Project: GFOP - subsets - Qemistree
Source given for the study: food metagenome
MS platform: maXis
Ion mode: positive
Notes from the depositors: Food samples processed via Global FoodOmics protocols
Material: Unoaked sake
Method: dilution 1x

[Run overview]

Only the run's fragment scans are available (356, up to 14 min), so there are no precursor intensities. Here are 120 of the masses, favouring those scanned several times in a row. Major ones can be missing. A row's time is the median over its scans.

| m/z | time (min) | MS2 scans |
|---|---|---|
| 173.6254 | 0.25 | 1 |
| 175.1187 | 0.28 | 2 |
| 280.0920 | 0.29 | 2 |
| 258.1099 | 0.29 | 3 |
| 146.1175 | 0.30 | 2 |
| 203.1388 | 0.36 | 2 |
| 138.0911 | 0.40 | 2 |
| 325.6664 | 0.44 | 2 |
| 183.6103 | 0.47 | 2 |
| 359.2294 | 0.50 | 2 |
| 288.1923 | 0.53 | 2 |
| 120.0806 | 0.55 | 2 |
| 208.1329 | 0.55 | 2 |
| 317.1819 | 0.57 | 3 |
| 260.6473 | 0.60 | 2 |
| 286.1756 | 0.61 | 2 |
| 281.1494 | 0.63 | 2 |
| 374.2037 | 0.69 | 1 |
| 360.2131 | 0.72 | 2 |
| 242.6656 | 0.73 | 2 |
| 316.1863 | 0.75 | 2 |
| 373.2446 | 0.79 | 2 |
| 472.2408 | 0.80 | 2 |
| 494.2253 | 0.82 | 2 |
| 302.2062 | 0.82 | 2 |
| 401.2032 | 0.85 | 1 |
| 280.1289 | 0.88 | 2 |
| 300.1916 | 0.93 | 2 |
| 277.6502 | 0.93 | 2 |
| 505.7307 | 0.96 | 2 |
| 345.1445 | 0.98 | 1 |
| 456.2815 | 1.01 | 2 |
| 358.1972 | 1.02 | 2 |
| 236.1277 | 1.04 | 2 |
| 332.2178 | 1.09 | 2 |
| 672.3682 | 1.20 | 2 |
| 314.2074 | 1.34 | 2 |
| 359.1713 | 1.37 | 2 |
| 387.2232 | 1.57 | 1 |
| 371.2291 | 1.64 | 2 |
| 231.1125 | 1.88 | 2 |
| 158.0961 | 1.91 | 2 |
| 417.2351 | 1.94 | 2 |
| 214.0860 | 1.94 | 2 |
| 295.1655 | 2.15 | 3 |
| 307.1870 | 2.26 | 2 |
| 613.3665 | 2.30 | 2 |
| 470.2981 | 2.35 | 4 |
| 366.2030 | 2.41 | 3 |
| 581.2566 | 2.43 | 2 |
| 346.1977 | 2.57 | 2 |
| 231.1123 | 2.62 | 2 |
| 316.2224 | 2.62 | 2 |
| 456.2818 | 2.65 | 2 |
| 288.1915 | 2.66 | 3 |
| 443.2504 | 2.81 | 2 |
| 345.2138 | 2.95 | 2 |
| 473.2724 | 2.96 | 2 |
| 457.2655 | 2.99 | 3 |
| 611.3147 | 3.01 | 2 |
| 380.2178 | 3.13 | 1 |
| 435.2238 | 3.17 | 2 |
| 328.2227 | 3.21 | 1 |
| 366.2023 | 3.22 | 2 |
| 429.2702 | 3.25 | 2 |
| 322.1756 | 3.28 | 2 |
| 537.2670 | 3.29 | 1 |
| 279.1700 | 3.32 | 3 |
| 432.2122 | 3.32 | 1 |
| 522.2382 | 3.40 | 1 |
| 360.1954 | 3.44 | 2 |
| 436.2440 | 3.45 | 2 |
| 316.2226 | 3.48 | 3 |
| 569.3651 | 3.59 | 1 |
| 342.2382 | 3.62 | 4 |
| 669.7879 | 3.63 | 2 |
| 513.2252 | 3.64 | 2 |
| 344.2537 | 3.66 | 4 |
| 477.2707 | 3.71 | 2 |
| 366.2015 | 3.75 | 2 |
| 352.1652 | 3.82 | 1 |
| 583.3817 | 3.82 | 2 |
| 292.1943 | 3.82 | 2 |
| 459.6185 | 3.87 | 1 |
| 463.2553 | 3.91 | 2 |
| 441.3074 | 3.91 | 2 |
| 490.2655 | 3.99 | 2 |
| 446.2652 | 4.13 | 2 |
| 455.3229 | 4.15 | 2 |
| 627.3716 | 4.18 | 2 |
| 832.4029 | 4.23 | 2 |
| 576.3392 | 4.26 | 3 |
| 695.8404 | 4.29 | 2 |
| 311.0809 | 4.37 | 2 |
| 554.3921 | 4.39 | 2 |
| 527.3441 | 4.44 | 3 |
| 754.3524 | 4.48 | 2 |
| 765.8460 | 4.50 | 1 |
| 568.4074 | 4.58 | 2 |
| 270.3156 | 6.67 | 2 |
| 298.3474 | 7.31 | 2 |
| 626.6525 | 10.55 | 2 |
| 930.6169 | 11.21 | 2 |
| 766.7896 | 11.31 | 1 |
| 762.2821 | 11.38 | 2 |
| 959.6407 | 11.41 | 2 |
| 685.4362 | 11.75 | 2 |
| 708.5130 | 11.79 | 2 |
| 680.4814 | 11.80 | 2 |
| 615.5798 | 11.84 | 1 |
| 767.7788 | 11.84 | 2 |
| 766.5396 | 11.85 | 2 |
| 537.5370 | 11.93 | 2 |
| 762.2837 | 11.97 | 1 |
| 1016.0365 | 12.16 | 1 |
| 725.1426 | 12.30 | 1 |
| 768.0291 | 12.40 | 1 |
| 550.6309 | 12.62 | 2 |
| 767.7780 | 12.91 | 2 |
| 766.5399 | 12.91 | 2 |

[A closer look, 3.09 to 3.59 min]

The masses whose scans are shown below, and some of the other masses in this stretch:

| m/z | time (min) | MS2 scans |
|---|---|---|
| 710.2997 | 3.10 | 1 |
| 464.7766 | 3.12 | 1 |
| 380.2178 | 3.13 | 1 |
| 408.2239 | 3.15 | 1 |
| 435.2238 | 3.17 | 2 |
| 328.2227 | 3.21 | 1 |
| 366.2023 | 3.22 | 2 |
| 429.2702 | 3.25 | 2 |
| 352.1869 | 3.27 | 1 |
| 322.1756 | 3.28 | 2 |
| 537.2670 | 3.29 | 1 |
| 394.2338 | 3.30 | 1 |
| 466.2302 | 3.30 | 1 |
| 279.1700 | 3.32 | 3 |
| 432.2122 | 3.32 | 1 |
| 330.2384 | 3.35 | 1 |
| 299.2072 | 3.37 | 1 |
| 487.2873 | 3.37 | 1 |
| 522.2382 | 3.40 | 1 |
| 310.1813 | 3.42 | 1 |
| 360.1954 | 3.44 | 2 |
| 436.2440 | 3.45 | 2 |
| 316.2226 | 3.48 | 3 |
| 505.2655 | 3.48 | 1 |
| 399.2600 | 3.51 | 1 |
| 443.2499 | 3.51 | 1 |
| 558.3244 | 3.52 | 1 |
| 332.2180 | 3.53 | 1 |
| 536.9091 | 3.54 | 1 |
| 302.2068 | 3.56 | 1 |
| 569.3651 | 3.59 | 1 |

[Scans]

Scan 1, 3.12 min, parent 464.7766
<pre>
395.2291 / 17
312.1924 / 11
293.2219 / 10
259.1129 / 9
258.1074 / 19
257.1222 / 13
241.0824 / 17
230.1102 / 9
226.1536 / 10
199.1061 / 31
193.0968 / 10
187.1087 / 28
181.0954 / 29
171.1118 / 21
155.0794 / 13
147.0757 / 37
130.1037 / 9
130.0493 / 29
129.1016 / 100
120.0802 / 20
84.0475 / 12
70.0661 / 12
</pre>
No annotation.

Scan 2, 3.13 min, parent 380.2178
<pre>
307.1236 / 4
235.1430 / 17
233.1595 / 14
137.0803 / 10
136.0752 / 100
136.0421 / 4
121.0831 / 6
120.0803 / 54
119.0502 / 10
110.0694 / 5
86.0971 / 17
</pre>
[M+H]+ of C19H29N3O5; a weak lead is Tyr-Val-Val, CC(C)C(NC(=O)C(NC(=O)C(N)Cc1ccc(O)cc1)C(C)C)C(=O)O or something close to it. Estimated probability 0.52.
Structure candidates for C19H29N3O5 [M+H]+, most likely first: 35% Tyr-Val-Val, CC(C)C(NC(=O)C(NC(=O)C(N)Cc1ccc(O)cc1)C(C)C)C(=O)O | 65% other
Peaks: m/z 86.0971 C5H12N+ | m/z 119.0502 C8H7O+ | m/z 120.0803 C8H10N+ | m/z 136.0752 C8H10NO+

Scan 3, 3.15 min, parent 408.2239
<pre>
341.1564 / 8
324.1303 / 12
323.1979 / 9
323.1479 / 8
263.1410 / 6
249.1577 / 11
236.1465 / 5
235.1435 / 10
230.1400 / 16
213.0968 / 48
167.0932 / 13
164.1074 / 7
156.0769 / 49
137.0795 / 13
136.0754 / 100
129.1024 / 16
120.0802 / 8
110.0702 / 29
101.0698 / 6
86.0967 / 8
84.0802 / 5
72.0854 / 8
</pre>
Fragments with one fitting formula: 164.1074 C10H14NO+, 156.0769 C6H10N3O2+, 129.1024 C6H13N2O+, 86.0967 C5H12N+, 84.0802 C5H10N+.

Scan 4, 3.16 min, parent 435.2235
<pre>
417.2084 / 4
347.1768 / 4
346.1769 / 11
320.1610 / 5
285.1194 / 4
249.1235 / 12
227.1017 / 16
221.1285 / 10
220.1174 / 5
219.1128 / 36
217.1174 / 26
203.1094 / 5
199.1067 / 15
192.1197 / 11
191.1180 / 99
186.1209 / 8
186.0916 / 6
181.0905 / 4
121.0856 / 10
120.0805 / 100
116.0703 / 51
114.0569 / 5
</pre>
Ion C21H31N4O6+, likely [M+H]+ of C21H30N4O6; structure open. Estimated probability 0.98. Likely class: Polypeptides.
Structure candidates for C21H30N4O6 [M+H]+, most likely first: 20% CC(N)C(=O)NC(Cc1ccccc1)C(=O)NC(C(=O)N1CCCC1C(=O)O)C(C)O (in silico) | 80% other
Peaks: m/z 116.0703 C5H10NO2+ | m/z 120.0805 C8H10N+ | m/z 186.0916 C12H12NO+ | m/z 191.1180 C11H15N2O+ | m/z 219.1128 C12H15N2O2+ | m/z 221.1285 C12H17N2O2+ | m/z 249.1235 C13H17N2O3+ loss of C8H14N2O3 | m/z 320.1610 C16H22N3O4+ loss of C5H9NO2 | m/z 346.1769 C18H24N3O4+ loss of C3H7NO2

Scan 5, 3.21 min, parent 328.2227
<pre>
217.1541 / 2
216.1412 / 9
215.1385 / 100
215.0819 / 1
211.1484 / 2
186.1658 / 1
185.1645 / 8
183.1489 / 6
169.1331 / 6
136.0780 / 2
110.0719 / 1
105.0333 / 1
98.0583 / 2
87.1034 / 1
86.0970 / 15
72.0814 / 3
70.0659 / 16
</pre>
Ion C16H30N3O4+, likely [M+H]+ of C16H29N3O4; structure open. Estimated probability 0.97.
Structure candidates for C16H29N3O4 [M+H]+, most likely first: 28% Ile-Pro-Val, CCC(C)C(N)C(=O)N1CCCC1C(=O)NC(C(=O)O)C(C)C | 10% Leu-Pro-Val, CC(C)CC(N)C(=O)N1CCCC1C(=O)NC(C(=O)O)C(C)C | 3% CCC(C)C(NC(=O)C1CCCN1C(=O)C(N)C(C)C)C(=O)O | 59% other
Peaks: m/z 70.0659 C4H8N+ | m/z 86.0970 C5H12N+ | m/z 169.1331 C9H17N2O+ loss of C7H13NO3 | m/z 183.1489 C10H19N2O+ loss of C6H11NO3 | m/z 185.1645 C10H21N2O+ loss of C6H9NO3 | m/z 215.1385 C10H19N2O3+ loss of C6H11NO

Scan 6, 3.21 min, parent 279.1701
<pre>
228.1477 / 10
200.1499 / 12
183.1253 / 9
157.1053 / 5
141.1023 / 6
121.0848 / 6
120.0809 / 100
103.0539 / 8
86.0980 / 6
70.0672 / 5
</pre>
Ion C15H23N2O3+, likely [M+H]+ of C15H22N2O3; structure open. Estimated probability 0.89. Likely class: Carboxylic acids and derivatives.
Structure candidates for C15H22N2O3 [M+H]+, most likely first: 28% H-Phe-Leu-OH, CC(C)CC(NC(=O)C(N)Cc1ccccc1)C(=O)O | 7% Phenylalanylisoleucine, CCC(C)C(NC(=O)C(N)Cc1ccccc1)C(=O)O | 65% other
Peaks: m/z 103.0539 C8H7+ loss of C7H16N2O3 | m/z 120.0809 C8H10N+ loss of C7H13NO3 | m/z 141.1023 C7H13N2O+ loss of C8H10O2

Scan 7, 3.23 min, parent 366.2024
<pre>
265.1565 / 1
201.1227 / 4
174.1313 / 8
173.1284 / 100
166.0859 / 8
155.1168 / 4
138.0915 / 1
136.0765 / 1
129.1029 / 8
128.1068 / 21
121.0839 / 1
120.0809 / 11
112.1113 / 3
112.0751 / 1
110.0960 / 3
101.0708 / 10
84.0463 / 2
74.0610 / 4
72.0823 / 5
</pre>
[M+H]+ of C18H27N3O5; a weak lead is Thr-Val-Phe, CC(C)C(NC(=O)C(N)C(C)O)C(=O)NC(Cc1ccccc1)C(=O)O or something close to it. Estimated probability 0.53. Likely class: Polypeptides.
Peaks: m/z 101.0708 C4H9N2O+ | m/z 120.0809 C8H10N+ | m/z 128.1068 C7H14NO+ | m/z 129.1029 C6H13N2O+ | m/z 166.0859 C9H12NO2+ | m/z 173.1284 C8H17N2O2+ loss of C10H11NO3 | m/z 201.1227 C9H17N2O3+ loss of C9H11NO2

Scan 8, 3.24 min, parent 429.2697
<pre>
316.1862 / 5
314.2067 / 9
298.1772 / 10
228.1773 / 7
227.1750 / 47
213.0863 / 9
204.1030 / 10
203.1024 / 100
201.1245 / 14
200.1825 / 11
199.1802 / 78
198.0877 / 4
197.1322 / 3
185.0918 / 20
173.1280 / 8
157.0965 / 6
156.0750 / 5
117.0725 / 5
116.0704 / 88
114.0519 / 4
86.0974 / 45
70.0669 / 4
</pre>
Ion C20H37N4O6+, likely [M+H]+ of C20H36N4O6; structure open. Estimated probability 1.00. Likely class: Polypeptides.
Peaks: m/z 86.0974 C5H12N+ | m/z 116.0704 C5H10NO2+ | m/z 157.0965 C7H13N2O2+ | m/z 173.1280 C8H17N2O2+ | m/z 185.0918 C8H13N2O3+ | m/z 199.1802 C11H23N2O+ | m/z 201.1245 C9H17N2O3+ | m/z 203.1024 C8H15N2O4+ | m/z 213.0863 C9H13N2O4+ | m/z 227.1750 C12H23N2O2+ | m/z 298.1772 C14H24N3O4+ loss of C6H13NO2 | m/z 314.2067 C15H28N3O4+ loss of C5H9NO2 | m/z 316.1862 C14H26N3O5+ loss of C6H11NO

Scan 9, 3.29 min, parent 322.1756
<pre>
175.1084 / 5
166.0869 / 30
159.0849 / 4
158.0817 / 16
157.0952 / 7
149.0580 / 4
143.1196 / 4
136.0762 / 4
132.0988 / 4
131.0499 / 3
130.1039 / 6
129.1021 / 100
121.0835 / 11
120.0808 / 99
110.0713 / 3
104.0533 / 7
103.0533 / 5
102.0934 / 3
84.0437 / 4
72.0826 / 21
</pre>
Ion C16H24N3O4+, likely [M+H]+ of C16H23N3O4; structure open. Estimated probability 0.95.
Peaks: m/z 84.0437 C4H6NO+ | m/z 120.0808 C8H10N+ | m/z 129.1021 C6H13N2O+ loss of C10H11NO3 | m/z 136.0762 C8H10NO+ loss of C8H14N2O3 | m/z 158.0817 C7H12NO3+ loss of C9H12N2O | m/z 166.0869 C9H12NO2+ loss of C7H12N2O2 | m/z 175.1084 C7H15N2O3+ loss of C9H9NO

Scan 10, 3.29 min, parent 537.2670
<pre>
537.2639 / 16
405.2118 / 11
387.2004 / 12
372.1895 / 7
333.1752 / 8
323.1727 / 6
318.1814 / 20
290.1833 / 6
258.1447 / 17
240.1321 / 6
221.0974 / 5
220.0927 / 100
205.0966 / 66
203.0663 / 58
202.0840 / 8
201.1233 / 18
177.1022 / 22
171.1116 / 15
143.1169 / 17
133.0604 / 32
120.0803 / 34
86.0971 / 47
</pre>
Ion C24H37N6O8+, likely [M+H]+ of C24H36N6O8; structure open. Estimated probability 0.72.
Structure candidates for C24H36N6O8 [M+H]+, most likely first: 5% CCC(C)C(NC(=O)C(N)CC(N)=O)C(=O)NCC(=O)NC(Cc1ccccc1)C(=O)NC(CO)C(=O)O | 5% CCC(C)C(NC(=O)CNC(=O)C(N)Cc1ccccc1)C(=O)NC(CC(N)=O)C(=O)NC(CO)C(=O)O (in silico) | 90% other
Peaks: m/z 86.0971 C5H12N+ | m/z 120.0803 C8H10N+ | m/z 133.0604 C4H9N2O3+ | m/z 177.1022 C10H13N2O+ | m/z 201.1233 C9H17N2O3+ | m/z 203.0663 C7H11N2O5+ | m/z 205.0966 C11H13N2O2+ | m/z 220.0927 C7H14N3O5+ | m/z 258.1447 C11H20N3O4+ | m/z 290.1833 C11H24N5O4+ | m/z 318.1814 C17H24N3O3+ | m/z 323.1727 C15H23N4O4+ | m/z 405.2118 C17H31N3O8+• | m/z 537.2639 precursor

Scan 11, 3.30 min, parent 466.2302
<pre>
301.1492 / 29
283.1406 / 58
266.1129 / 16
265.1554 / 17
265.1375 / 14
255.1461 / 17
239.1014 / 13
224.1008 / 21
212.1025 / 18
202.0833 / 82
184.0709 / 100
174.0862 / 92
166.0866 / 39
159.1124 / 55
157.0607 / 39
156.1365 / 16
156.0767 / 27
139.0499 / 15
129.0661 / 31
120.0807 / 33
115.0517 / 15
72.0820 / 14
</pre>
Fragments with one fitting formula: 157.0607 C6H9N2O3+, 156.0767 C6H10N3O2+, 139.0499 C6H7N2O2+, 129.0661 C5H9N2O2+, 120.0807 C8H10N+. Commonly read as 120.0807 (phenylalanine immonium), though other structures fit.

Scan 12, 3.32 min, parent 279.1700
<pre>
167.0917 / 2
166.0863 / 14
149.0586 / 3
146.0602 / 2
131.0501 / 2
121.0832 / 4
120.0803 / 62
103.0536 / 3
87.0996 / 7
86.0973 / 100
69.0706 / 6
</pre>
Level 2: H-Leu-Phe-OH | C15H22N2O3 | [M+H]+ | C(=O)(NC(Cc1ccccc1)C(=O)O)C(N)CC(C)C Stereochemistry is not determined. Belongs to Organic acids and derivatives / Carboxylic acids and derivatives.
Peaks: m/z 69.0706 C5H9+ | m/z 86.0973 C5H12N+ loss of C10H11NO3 | m/z 120.0803 C8H10N+ loss of C7H13NO3 | m/z 166.0863 C9H12NO2+ loss of C6H11NO

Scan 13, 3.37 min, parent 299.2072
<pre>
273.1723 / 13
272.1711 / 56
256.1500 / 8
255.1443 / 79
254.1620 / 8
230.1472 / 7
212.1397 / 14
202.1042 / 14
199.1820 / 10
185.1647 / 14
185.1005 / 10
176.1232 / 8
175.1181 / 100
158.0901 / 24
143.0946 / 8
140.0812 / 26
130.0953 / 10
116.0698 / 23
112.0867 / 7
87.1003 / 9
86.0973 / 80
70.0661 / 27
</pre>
Fragments with one fitting formula: 112.0867 C5H10N3+.

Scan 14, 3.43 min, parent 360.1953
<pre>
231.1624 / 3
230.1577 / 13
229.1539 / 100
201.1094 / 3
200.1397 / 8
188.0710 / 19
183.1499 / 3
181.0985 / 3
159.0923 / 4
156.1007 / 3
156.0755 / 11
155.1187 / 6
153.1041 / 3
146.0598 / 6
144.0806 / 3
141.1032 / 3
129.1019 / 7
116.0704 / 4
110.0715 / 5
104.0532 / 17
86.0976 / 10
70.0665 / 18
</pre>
Ion formula C16H30N3O4S+; adduct and structure open.

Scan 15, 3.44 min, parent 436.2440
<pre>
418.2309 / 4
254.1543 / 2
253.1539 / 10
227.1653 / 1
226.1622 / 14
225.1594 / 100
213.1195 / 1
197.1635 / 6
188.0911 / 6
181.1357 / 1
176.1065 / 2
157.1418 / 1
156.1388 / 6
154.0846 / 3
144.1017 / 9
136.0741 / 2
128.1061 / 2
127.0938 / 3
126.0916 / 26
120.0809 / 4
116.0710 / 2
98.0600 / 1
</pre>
Ion C22H34N3O6+, likely [M+H]+ of C22H33N3O6; structure open. Estimated probability 0.88. Likely class: Carboxylic acids and derivatives.
Peaks: m/z 126.0916 C7H12NO+ | m/z 144.1017 C7H14NO2+ | m/z 156.1388 C9H18NO+ | m/z 188.0911 C8H14NO4+ | m/z 225.1594 C12H21N2O2+ | m/z 253.1539 C13H21N2O3+ loss of C9H13NO3

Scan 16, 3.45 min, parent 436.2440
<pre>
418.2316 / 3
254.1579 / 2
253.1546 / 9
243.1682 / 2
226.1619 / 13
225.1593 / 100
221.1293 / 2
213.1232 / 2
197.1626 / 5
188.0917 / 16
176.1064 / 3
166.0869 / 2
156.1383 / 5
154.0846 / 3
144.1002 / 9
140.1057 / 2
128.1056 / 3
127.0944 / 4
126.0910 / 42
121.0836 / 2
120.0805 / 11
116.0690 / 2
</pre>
Ion C22H34N3O6+, likely [M+H]+ of C22H33N3O6; structure open. Estimated probability 0.87.
Peaks: m/z 120.0805 C8H10N+ | m/z 126.0910 C7H12NO+ | m/z 156.1383 C9H18NO+ | m/z 188.0917 C8H14NO4+ | m/z 225.1593 C12H21N2O2+ | m/z 253.1546 C13H21N2O3+ loss of C9H13NO3

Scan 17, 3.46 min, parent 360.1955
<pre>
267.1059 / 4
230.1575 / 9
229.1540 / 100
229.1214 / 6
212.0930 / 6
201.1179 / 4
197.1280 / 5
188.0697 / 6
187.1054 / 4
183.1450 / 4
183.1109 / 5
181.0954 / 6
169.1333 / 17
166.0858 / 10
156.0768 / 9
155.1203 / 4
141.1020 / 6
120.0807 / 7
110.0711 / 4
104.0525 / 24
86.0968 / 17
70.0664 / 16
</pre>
[M+H]+ of C16H29N3O4S; a weak lead is Met-Pro-Ile, CCC(C)C(NC(=O)C1CCCN1C(=O)C(N)CCSC)C(=O)O or something close to it. Estimated probability 0.50.
Structure candidates for C16H29N3O4S [M+H]+, most likely first: 10% Met-Pro-Ile, CCC(C)C(NC(=O)C1CCCN1C(=O)C(N)CCSC)C(=O)O | 5% Met-Pro-Leu, CSCCC(N)C(=O)N1CCCC1C(=O)NC(CC(C)C)C(=O)O | 85% other
Peaks: m/z 86.0968 C5H12N+ | m/z 104.0525 C4H10NS+ | m/z 120.0807 C8H10N+ | m/z 141.1020 C7H13N2O+ | m/z 156.0768 C6H10N3O2+ | m/z 166.0858 C9H12NO2+ loss of C7H18N2O2S | m/z 169.1333 C9H17N2O+ loss of C7H13NO3S | m/z 197.1280 C10H17N2O2+ loss of C6H13NO2S | m/z 212.0930 C10H14NO4+ loss of C6H16N2S | m/z 229.1540 C11H21N2O3+ loss of C5H9NOS | m/z 267.1059 C14H19O3S+

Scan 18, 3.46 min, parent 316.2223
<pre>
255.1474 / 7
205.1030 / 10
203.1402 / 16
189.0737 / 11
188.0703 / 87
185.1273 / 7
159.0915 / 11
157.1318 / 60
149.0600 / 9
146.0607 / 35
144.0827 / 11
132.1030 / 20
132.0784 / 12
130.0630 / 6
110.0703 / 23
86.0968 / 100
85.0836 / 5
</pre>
Ion C15H30N3O4+, likely [M+H]+ of C15H29N3O4; structure open. Estimated probability 0.96.
Structure candidates for C15H29N3O4 [M+H]+, most likely first: 13% Leu-Ala-Leu, CC(C)CC(N)C(=O)NC(C)C(=O)NC(CC(C)C)C(=O)O | 4% Leu-Ala-Ile, CCC(C)C(NC(=O)C(C)NC(=O)C(N)CC(C)C)C(=O)O | 4% Ile-Ala-Leu, CCC(C)C(N)C(=O)NC(C)C(=O)NC(CC(C)C)C(=O)O | 3% Ile-Ala-Ile, CCC(C)C(N)C(=O)NC(C)C(=O)NC(C(=O)O)C(C)CC | 76% other
Peaks: m/z 86.0968 C5H12N+ | m/z 132.1030 C6H14NO2+ loss of C9H16N2O2 | m/z 146.0607 C9H8NO+ | m/z 149.0600 C9H9O2+ | m/z 159.0915 C10H11N2+ | m/z 203.1402 C9H19N2O3+ loss of C6H11NO

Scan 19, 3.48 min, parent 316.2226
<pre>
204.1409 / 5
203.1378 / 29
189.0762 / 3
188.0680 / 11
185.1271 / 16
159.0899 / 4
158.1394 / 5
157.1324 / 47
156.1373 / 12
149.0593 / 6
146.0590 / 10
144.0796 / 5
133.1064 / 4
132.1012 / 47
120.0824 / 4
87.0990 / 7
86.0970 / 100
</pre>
Ion C15H30N3O4+, likely [M+H]+ of C15H29N3O4; structure open. A better scan would help confirm this. Estimated probability 0.86.
Peaks: m/z 86.0970 C5H12N+ | m/z 132.1012 C6H14NO2+ loss of C9H16N2O2 | m/z 149.0593 C9H9O2+

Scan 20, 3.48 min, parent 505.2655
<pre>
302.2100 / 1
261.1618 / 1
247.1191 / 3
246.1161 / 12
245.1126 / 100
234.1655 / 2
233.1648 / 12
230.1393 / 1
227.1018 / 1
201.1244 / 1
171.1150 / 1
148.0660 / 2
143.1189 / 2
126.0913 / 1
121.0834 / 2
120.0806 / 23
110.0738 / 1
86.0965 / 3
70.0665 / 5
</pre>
Ion formula C25H37N4O7+; adduct and structure open. Estimated probability 0.98. Likely class: Polypeptides.
Peaks: m/z 120.0806 C8H10N+ | m/z 233.1648 C14H21N2O+ | m/z 245.1126 C10H17N2O5+

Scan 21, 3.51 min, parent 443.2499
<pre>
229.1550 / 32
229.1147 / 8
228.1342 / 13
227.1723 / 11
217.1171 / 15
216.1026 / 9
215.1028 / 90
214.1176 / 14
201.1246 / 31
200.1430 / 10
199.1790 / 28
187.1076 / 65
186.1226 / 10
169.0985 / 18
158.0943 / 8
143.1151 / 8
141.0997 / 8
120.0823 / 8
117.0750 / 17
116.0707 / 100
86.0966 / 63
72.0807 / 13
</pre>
Ion C20H35N4O7+, likely [M+H]+ of C20H34N4O7; structure open. Estimated probability 0.78.
Peaks: m/z 72.0807 C4H10N+ | m/z 86.0966 C5H12N+ | m/z 116.0707 C5H10NO2+ | m/z 187.1076 C8H15N2O3+ | m/z 200.1430 C14H18N+ | m/z 201.1246 C9H17N2O3+ | m/z 215.1028 C9H15N2O4+ | m/z 216.1026 C13H14NO2+ | m/z 228.1342 C10H18N3O3+ | m/z 229.1147 C5H17N4O6+ | m/z 229.1550 C11H21N2O3+

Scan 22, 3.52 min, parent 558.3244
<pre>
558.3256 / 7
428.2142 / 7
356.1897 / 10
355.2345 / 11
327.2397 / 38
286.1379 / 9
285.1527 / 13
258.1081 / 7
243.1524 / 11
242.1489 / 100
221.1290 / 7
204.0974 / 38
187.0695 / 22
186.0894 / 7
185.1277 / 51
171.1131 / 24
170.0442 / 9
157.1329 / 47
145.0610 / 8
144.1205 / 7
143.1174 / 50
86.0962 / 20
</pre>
Tentative composition C24H44N7O8+. Estimated probability 0.59.
Structure candidates for C24H43N7O8 [M+H]+, most likely first: 15% CC(C)CC(NC(=O)C(NC(=O)C(C)NC(=O)C(C)N)C(C)C)C(=O)NC(CC(N)=O)C(=O)NC(C)C(=O)O | 5% CCC(C)C(NC(=O)C(CC(C)C)NC(=O)CNC(=O)C(C)N)C(=O)NCC(=O)NC(CCC(N)=O)C(=O)O | 5% CCC(C)C(NC(=O)CNC(=O)C(N)CC(C)C)C(=O)NC(C)C(=O)NCC(=O)NC(CCC(N)=O)C(=O)O | 4% CCC(C)C(NC(=O)C(N)CCC(N)=O)C(=O)NC(C(=O)NC(C)C(=O)NC(CC(N)=O)C(=O)O)C(C)CC | 71% other
Peaks: m/z 86.0962 C5H12N+ | m/z 143.1174 C7H15N2O+ | m/z 145.0610 C5H9N2O3+ | m/z 157.1329 C8H17N2O+ | m/z 170.0442 C7H8NO4+ | m/z 171.1131 C8H15N2O2+ | m/z 187.0695 C5H9N5O3+• | m/z 204.0974 C7H14N3O4+ | m/z 221.1290 C12H17N2O2+ | m/z 242.1489 C9H18N6O2+• | m/z 258.1081 C10H16N3O5+ | m/z 285.1527 C7H21N6O6+ | m/z 327.2397 C16H31N4O3+ | m/z 356.1897 C10H26N7O7+ | m/z 428.2142 C18H30N5O7+ loss of C6H14N2O | m/z 558.3256 precursor

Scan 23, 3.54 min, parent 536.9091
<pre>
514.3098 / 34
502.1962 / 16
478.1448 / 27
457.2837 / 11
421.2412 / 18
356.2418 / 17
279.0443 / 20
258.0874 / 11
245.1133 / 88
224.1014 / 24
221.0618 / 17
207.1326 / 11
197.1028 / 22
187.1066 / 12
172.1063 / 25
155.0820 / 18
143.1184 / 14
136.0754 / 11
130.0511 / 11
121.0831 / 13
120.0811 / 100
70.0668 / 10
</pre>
Fragments with one fitting formula: 155.0820 C7H11N2O2+, 143.1184 C7H15N2O+, 120.0811 C8H10N+. Commonly read as 120.0811 (phenylalanine immonium), though other structures fit.

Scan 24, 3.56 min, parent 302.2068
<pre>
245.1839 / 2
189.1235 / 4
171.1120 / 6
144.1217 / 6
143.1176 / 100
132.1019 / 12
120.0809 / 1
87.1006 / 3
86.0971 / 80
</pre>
Ion C14H28N3O4+, likely [M+H]+ of C14H27N3O4; structure open. Estimated probability 0.99.
Structure candidates for C14H27N3O4 [M+H]+, most likely first: 17% Gly-Ile-Ile, CCC(C)C(NC(=O)C(NC(=O)CN)C(C)CC)C(=O)O | 5% Gly-Leu-Ile, CCC(C)C(NC(=O)C(CC(C)C)NC(=O)CN)C(=O)O | 4% Gly-Ile-Leu, CCC(C)C(NC(=O)CN)C(=O)NC(CC(C)C)C(=O)O | 74% other
Peaks: m/z 86.0971 C5H12N+ | m/z 132.1019 C6H14NO2+ loss of C8H14N2O2 | m/z 143.1176 C7H15N2O+ loss of C7H13NO3

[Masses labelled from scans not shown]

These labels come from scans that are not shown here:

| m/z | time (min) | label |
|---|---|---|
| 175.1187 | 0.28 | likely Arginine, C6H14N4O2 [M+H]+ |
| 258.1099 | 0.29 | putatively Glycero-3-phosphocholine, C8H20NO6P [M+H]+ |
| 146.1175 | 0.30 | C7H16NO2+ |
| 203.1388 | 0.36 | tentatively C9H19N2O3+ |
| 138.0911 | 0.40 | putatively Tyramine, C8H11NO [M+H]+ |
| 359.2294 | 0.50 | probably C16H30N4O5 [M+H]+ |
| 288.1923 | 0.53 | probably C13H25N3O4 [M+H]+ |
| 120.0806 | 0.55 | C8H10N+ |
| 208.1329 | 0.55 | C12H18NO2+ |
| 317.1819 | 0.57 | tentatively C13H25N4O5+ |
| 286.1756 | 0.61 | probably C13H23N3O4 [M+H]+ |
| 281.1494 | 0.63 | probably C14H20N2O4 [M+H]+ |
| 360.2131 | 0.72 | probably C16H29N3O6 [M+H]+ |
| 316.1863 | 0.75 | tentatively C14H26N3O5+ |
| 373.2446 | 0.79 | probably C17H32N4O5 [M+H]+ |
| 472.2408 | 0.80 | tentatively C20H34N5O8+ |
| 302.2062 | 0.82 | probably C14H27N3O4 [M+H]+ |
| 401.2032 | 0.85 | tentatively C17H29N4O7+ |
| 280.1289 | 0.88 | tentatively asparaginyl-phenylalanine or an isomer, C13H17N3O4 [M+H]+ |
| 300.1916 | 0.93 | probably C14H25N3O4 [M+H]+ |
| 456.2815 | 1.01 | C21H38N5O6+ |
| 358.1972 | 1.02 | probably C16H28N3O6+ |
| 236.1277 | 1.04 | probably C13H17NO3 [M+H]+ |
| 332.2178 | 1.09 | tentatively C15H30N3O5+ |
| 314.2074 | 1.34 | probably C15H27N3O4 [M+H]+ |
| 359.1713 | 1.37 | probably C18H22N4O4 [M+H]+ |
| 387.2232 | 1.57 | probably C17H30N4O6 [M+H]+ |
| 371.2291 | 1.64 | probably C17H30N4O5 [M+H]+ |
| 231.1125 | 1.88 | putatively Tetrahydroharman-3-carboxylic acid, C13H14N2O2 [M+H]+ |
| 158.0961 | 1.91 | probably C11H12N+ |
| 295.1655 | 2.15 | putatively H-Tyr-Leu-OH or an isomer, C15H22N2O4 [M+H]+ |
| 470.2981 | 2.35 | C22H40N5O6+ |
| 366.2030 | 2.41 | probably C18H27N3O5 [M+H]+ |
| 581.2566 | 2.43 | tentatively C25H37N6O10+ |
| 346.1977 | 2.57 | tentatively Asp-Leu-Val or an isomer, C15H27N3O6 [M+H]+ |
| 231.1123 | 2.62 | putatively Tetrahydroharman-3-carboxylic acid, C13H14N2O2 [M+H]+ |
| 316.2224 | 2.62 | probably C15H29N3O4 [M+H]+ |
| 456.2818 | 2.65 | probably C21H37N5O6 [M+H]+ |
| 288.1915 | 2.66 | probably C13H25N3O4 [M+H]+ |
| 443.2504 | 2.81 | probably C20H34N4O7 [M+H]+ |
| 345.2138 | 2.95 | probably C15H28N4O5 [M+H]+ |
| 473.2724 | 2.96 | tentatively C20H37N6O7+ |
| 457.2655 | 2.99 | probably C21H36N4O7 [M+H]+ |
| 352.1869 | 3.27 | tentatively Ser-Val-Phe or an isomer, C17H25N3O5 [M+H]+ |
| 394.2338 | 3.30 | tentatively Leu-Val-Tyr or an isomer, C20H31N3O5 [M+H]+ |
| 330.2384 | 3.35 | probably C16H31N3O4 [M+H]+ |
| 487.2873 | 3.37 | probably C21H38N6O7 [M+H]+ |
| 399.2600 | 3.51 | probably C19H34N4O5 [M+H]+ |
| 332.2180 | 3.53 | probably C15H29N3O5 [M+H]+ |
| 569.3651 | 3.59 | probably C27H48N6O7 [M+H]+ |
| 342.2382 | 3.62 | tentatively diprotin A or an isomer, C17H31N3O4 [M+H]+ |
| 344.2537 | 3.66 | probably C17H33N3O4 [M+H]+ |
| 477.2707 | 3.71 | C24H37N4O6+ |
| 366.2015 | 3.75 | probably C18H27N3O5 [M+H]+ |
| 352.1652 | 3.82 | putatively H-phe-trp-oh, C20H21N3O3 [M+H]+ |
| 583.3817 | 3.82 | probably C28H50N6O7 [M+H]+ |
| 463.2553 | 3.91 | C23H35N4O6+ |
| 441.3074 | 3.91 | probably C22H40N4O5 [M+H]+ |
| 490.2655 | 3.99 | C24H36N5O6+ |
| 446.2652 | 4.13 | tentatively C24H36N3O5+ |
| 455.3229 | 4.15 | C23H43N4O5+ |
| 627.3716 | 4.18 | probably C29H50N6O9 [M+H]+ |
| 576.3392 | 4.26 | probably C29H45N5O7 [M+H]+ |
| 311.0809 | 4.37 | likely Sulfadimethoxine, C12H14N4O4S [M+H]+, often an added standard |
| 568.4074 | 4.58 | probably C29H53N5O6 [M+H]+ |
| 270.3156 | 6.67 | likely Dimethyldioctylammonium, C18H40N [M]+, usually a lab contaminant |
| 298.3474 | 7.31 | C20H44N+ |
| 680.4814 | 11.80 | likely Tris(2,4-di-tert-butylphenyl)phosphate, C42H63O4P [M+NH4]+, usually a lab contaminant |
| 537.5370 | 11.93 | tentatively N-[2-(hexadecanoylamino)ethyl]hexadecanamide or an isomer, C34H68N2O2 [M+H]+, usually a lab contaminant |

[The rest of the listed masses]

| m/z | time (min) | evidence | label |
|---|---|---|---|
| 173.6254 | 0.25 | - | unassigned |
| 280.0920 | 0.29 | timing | probably [M+Na]+ of the molecule that gives 258.1099 (putatively Glycero-3-phosphocholine) |
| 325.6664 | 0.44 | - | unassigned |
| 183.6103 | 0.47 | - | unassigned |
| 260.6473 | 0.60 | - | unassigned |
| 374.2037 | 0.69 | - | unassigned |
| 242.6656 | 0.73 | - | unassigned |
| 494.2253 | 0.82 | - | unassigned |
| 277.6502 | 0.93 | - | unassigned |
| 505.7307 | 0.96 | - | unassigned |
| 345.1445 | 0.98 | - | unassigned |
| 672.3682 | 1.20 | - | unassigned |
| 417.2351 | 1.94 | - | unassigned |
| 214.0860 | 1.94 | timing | probably [M+H-NH3]+ of the molecule that gives 231.1125 (putatively Tetrahydroharman-3-carboxylic acid) |
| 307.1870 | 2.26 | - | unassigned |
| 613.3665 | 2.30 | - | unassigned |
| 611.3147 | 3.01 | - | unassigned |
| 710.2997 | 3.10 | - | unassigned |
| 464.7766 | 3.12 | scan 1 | unassigned |
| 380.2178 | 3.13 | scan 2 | tentatively Tyr-Val-Val or an isomer, C19H29N3O5 [M+H]+ |
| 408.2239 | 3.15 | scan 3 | unassigned |
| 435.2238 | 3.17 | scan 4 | probably C21H30N4O6 [M+H]+ |
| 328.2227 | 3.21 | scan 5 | probably C16H29N3O4 [M+H]+ |
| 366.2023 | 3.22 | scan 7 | tentatively Thr-Val-Phe or an isomer, C18H27N3O5 [M+H]+ |
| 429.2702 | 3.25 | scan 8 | probably C20H36N4O6 [M+H]+ |
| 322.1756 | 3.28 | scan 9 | probably C16H23N3O4 [M+H]+ |
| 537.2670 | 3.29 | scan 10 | probably C24H36N6O8 [M+H]+ |
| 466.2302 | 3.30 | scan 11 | unassigned |
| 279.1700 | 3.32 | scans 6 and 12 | putatively H-Leu-Phe-OH or an isomer, C15H22N2O3 [M+H]+ |
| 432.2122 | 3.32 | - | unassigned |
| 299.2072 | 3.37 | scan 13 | unassigned |
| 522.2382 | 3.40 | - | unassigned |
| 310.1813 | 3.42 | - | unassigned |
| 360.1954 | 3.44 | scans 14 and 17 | tentatively Met-Pro-Ile or an isomer, C16H29N3O4S [M+H]+ |
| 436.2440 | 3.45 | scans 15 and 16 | probably C22H33N3O6 [M+H]+ |
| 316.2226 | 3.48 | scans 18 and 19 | probably C15H29N3O4 [M+H]+ |
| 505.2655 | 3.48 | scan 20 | C25H37N4O7+ |
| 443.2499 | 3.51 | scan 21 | probably C20H34N4O7 [M+H]+ |
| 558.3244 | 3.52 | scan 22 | tentatively C24H44N7O8+ |
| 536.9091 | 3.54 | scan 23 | unassigned |
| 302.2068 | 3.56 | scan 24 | probably C14H27N3O4 [M+H]+ |
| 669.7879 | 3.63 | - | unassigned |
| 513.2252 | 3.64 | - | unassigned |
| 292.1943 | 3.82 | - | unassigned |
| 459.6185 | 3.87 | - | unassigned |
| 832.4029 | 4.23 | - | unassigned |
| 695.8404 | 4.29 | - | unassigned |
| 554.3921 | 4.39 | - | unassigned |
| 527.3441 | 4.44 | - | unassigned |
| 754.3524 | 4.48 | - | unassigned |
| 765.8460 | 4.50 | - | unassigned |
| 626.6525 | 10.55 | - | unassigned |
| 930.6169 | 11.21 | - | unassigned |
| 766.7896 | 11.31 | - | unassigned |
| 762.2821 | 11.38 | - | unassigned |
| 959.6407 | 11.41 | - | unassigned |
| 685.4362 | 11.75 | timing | probably [M+Na]+ of the molecule that gives 680.4814 (likely Tris(2,4-di-tert-butylphenyl)phosphate), usually a lab contaminant |
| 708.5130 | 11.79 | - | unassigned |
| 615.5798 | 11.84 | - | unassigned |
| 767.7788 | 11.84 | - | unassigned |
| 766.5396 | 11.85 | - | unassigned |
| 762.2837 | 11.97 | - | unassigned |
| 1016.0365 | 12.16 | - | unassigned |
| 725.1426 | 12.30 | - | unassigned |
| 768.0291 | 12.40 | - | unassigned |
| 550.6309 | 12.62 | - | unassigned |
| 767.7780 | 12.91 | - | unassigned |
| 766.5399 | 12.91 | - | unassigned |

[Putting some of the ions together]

- At 0.29 min, 2 masses probably come from one molecule, putatively Glycero-3-phosphocholine (C8H20NO6P): 258.1099 [M+H]+ and 280.0920 [M+Na]+.
- At 1.88 min, 2 masses probably come from one molecule, putatively Tetrahydroharman-3-carboxylic acid (C13H14N2O2): 231.1125 [M+H]+ and 214.0860 [M+H-NH3]+.
- At 11.80 min, 2 masses probably come from one molecule, likely Tris(2,4-di-tert-butylphenyl)phosphate (C42H63O4P), usually a lab contaminant: 680.4814 [M+NH4]+ and 685.4362 [M+Na]+.